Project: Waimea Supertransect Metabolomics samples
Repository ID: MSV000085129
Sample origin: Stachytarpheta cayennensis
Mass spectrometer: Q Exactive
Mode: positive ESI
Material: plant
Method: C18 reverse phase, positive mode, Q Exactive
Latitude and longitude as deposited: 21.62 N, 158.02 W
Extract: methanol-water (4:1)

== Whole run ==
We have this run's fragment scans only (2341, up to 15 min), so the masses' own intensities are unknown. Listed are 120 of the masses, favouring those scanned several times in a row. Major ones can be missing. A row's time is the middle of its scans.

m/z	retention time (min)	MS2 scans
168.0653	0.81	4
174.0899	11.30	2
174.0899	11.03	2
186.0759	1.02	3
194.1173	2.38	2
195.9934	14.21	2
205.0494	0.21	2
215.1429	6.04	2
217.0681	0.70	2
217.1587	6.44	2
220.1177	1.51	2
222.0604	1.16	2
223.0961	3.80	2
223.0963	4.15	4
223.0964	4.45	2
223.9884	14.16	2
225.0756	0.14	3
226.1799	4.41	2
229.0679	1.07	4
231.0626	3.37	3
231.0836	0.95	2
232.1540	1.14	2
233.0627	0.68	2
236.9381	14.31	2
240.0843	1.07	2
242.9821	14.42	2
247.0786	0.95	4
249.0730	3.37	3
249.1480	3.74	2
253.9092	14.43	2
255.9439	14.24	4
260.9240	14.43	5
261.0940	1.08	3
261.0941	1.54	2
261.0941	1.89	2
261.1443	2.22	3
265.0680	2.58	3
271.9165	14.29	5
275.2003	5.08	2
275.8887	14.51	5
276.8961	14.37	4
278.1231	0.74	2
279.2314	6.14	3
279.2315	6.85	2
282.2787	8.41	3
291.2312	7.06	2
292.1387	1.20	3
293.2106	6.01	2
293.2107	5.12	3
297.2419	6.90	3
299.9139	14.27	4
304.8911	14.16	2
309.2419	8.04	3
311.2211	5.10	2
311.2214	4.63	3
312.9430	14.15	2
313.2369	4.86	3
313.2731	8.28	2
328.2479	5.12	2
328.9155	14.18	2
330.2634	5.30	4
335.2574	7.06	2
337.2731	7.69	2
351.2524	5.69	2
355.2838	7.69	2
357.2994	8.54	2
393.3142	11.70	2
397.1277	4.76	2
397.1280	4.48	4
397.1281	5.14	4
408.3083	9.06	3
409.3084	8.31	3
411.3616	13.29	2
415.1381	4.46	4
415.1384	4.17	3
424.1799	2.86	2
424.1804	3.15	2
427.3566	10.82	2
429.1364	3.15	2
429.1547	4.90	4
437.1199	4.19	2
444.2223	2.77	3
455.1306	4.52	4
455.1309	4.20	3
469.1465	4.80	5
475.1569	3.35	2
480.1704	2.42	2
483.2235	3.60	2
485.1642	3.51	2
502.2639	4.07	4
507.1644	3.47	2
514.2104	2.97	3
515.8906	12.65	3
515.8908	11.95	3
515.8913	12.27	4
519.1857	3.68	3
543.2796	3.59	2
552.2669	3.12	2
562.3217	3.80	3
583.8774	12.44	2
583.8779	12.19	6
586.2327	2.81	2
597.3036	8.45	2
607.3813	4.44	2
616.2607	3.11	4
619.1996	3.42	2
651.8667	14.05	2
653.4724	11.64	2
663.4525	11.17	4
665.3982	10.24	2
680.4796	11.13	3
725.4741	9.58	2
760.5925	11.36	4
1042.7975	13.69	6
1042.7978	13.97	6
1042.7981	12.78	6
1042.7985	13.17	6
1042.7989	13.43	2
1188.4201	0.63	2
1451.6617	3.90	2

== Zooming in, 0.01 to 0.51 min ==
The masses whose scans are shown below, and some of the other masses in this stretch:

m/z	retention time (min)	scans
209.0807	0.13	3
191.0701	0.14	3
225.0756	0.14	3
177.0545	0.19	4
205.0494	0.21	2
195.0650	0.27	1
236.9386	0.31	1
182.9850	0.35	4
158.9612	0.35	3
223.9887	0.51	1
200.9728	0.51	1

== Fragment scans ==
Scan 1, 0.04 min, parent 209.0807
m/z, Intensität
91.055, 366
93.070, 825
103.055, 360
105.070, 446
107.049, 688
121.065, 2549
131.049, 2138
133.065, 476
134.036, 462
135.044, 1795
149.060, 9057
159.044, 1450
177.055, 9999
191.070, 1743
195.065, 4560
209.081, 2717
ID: The ion is C11H13O4+.
Annotated peaks:
209.081: C11H13O4+ (precursor)
195.065: C10H11O4+ loss of CH2
191.070: C11H11O3+ loss of H2O
177.055: C10H9O3+ loss of CH4O
159.044: C10H7O2+
149.060: C9H9O2+ loss of C2H4O2
135.044: C8H7O2+ loss of C3H6O2
133.065: C9H9O+ loss of C2H4O3
131.049: C9H7O+ loss of C2H6O3
121.065: C8H9O+ loss of C3H4O3
107.049: C7H7O+
105.070: C8H9+
93.070: C7H9+

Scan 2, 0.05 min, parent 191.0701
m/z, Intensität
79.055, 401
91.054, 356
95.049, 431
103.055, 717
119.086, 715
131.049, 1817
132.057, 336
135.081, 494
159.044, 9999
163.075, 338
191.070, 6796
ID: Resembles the [M+H-H2O]+ spectrum of Sinapyl alcohol (COc1cc(C=CCO)cc(OC)c1O, m/z 193.0859); the precursor differs by -H2. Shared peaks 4, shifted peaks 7. That gives C11H11O3+. The formula is firmer than the structure.
Annotated peaks:
191.070: C11H11O3+ (precursor)
163.075: C10H11O2+ loss of CO
159.044: C10H7O2+ loss of CH4O
135.081: C9H11O+ loss of C2O2
131.049: C9H7O+ loss of C2H4O2
119.086: C9H11+ loss of C2O3
103.055: C8H7+ loss of C3H4O3
95.049: C6H7O+ loss of C5H4O2
91.054: C7H7+
79.055: C6H7+

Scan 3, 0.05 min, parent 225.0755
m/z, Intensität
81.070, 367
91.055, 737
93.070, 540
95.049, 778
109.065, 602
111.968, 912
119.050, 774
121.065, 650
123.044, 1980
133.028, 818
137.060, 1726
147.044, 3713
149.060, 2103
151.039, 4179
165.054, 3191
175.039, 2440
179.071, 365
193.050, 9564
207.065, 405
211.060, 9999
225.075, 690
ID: The ion is C11H13O5+.
Annotated peaks:
225.075: C11H13O5+ (precursor)
211.060: C10H11O5+ loss of CH2
207.065: C11H11O4+ loss of H2O
193.050: C10H9O4+ loss of CH4O
175.039: C10H7O3+
165.054: C9H9O3+ loss of C2H4O2
151.039: C8H7O3+ loss of C3H6O2
149.060: C9H9O2+ loss of C2H4O3
147.044: C9H7O2+ loss of C2H6O3
137.060: C8H9O2+ loss of C3H4O3
133.028: C8H5O2+ loss of C3H8O3
123.044: C7H7O2+
121.065: C8H9O+
119.050: C8H7O+
109.065: C7H9O+
95.049: C6H7O+
93.070: C7H9+
91.055: C7H7+

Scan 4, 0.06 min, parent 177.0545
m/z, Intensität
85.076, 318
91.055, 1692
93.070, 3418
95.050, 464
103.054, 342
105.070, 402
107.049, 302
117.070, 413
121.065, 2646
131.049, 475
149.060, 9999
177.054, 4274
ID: The ion is C10H9O3+. Likely class: Benzofurans.
Annotated peaks:
177.054: C10H9O3+ (precursor)
149.060: C9H9O2+ loss of CO
131.049: C9H7O+ loss of CH2O2
121.065: C8H9O+ loss of C2O2
105.070: C8H9+ loss of C2O3
95.050: C6H7O+ loss of C4H2O2
93.070: C7H9+ loss of C3O3
91.055: C7H7+ loss of C3H2O3

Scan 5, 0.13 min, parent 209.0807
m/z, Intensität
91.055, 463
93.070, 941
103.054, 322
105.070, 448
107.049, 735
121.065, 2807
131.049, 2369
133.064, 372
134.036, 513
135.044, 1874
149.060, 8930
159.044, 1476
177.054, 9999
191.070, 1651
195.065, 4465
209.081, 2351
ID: The ion is C11H13O4+.
Annotated peaks:
209.081: C11H13O4+ (precursor)
195.065: C10H11O4+ loss of CH2
191.070: C11H11O3+ loss of H2O
177.054: C10H9O3+ loss of CH4O
159.044: C10H7O2+
149.060: C9H9O2+ loss of C2H4O2
135.044: C8H7O2+ loss of C3H6O2
131.049: C9H7O+ loss of C2H6O3
121.065: C8H9O+ loss of C3H4O3
107.049: C7H7O+
105.070: C8H9+
93.070: C7H9+
91.055: C7H7+

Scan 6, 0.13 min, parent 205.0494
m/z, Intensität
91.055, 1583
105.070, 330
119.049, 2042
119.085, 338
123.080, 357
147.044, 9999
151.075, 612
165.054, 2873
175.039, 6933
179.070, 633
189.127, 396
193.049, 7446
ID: The ion is C11H9O4+.
Annotated peaks:
175.039: C10H7O3+ loss of CH2O
147.044: C9H7O2+ loss of C2H2O2
119.049: C8H7O+ loss of C3H2O3
91.055: C7H7+

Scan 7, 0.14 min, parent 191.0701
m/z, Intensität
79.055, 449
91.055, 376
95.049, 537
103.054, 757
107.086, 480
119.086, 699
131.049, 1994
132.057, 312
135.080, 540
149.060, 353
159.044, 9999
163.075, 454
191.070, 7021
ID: The ion is C11H11O3+.
Annotated peaks:
191.070: C11H11O3+ (precursor)
163.075: C10H11O2+ loss of CO
159.044: C10H7O2+ loss of CH4O
135.080: C9H11O+ loss of C2O2
131.049: C9H7O+ loss of C2H4O2
119.086: C9H11+ loss of C2O3
107.086: C8H11+ loss of C3O3
103.054: C8H7+ loss of C3H4O3
95.049: C6H7O+ loss of C5H4O2
79.055: C6H7+

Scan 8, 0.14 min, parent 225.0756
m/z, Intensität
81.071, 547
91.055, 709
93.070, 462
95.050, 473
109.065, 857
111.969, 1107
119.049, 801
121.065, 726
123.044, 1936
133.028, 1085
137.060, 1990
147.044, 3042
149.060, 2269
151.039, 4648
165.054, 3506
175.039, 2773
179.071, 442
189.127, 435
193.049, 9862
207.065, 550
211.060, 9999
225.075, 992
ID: The ion is C11H13O5+.
Annotated peaks:
225.075: C11H13O5+ (precursor)
211.060: C10H11O5+ loss of CH2
207.065: C11H11O4+ loss of H2O
193.049: C10H9O4+ loss of CH4O
179.071: C10H11O3+ loss of CH2O2
175.039: C10H7O3+
165.054: C9H9O3+ loss of C2H4O2
151.039: C8H7O3+ loss of C3H6O2
149.060: C9H9O2+ loss of C2H4O3
147.044: C9H7O2+ loss of C2H6O3
137.060: C8H9O2+ loss of C3H4O3
133.028: C8H5O2+ loss of C3H8O3
123.044: C7H7O2+
121.065: C8H9O+
119.049: C8H7O+
109.065: C7H9O+
95.050: C6H7O+
93.070: C7H9+
91.055: C7H7+
81.071: C6H9+

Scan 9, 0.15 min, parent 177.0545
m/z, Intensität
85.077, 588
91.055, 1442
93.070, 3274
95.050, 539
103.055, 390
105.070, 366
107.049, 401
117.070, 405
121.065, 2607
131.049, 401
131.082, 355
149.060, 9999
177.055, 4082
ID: The ion is C10H9O3+. Likely class: Benzofurans.
Annotated peaks:
177.055: C10H9O3+ (precursor)
149.060: C9H9O2+ loss of CO
131.049: C9H7O+ loss of CH2O2
121.065: C8H9O+ loss of C2O2
107.049: C7H7O+ loss of C3H2O2
95.050: C6H7O+ loss of C4H2O2
93.070: C7H9+ loss of C3O3
91.055: C7H7+ loss of C3H2O3

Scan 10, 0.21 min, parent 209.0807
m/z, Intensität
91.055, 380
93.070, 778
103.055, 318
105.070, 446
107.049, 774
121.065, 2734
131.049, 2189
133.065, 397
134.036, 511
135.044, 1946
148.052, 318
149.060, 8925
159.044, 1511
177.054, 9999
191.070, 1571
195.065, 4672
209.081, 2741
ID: The ion is C11H13O4+.
Annotated peaks:
209.081: C11H13O4+ (precursor)
195.065: C10H11O4+ loss of CH2
191.070: C11H11O3+ loss of H2O
177.054: C10H9O3+ loss of CH4O
159.044: C10H7O2+
149.060: C9H9O2+ loss of C2H4O2
135.044: C8H7O2+ loss of C3H6O2
131.049: C9H7O+ loss of C2H6O3
121.065: C8H9O+ loss of C3H4O3
107.049: C7H7O+
105.070: C8H9+
93.070: C7H9+

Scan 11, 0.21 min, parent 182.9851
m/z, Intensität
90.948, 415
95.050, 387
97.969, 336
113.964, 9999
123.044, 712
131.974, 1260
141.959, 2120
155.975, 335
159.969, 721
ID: Reads as inorganic or metal-containing ion.

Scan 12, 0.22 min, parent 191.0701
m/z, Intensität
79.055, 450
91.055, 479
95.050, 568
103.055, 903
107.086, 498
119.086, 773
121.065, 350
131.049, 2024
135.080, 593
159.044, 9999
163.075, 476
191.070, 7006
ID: The ion is C11H11O3+.
Annotated peaks:
191.070: C11H11O3+ (precursor)
163.075: C10H11O2+ loss of CO
159.044: C10H7O2+ loss of CH4O
135.080: C9H11O+ loss of C2O2
131.049: C9H7O+ loss of C2H4O2
119.086: C9H11+ loss of C2O3
107.086: C8H11+ loss of C3O3
103.055: C8H7+ loss of C3H4O3
95.050: C6H7O+ loss of C5H4O2
91.055: C7H7+
79.055: C6H7+

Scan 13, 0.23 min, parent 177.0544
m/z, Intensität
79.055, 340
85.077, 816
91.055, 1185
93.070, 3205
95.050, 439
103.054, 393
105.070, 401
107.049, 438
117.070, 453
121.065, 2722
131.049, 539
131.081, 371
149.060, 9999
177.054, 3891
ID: The ion is C10H9O3+. Likely class: Benzofurans.
Annotated peaks:
177.054: C10H9O3+ (precursor)
149.060: C9H9O2+ loss of CO
131.049: C9H7O+ loss of CH2O2
121.065: C8H9O+ loss of C2O2
107.049: C7H7O+ loss of C3H2O2
105.070: C8H9+ loss of C2O3
95.050: C6H7O+ loss of C4H2O2
93.070: C7H9+ loss of C3O3
91.055: C7H7+ loss of C3H2O3

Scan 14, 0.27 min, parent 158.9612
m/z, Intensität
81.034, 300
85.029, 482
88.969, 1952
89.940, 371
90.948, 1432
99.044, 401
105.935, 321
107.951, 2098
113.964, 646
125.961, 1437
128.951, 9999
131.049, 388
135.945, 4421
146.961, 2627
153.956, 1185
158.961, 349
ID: Reads as inorganic or metal-containing ion.

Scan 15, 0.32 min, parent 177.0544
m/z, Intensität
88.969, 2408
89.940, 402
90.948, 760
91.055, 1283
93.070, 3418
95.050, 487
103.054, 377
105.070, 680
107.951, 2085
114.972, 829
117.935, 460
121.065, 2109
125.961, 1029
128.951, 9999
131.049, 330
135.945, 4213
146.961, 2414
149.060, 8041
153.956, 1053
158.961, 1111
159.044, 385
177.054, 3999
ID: Tentative composition C10H9O3+. Much of the strong signal is not assigned to this ion.

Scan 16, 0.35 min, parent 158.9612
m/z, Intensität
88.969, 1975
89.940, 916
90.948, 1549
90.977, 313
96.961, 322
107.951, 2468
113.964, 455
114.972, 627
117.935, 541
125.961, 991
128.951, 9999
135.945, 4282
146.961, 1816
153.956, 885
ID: Reads as inorganic or metal-containing ion.

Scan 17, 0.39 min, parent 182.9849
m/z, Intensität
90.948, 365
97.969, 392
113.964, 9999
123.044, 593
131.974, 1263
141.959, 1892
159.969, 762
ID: Reads as inorganic or metal-containing ion.

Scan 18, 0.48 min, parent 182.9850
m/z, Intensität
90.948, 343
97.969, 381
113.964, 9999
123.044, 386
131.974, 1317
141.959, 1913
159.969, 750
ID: Reads as inorganic or metal-containing ion.

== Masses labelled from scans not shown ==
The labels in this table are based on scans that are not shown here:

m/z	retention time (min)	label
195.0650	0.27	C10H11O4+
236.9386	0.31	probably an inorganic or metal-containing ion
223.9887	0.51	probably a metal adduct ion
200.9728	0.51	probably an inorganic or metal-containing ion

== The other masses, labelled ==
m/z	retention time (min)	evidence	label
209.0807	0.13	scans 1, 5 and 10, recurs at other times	C11H13O4+ (perhaps background, or a peak's tail)
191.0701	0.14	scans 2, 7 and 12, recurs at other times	C11H11O3+ (perhaps background, or a peak's tail)
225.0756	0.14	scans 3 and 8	C11H13O5+
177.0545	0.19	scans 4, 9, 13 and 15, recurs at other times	C10H9O3+ (perhaps background, or a peak's tail)
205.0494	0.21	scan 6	C11H9O4+
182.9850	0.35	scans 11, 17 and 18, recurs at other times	probably an inorganic or metal-containing ion (perhaps background, or a peak's tail)
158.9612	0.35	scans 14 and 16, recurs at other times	probably an inorganic or metal-containing ion (perhaps background, or a peak's tail)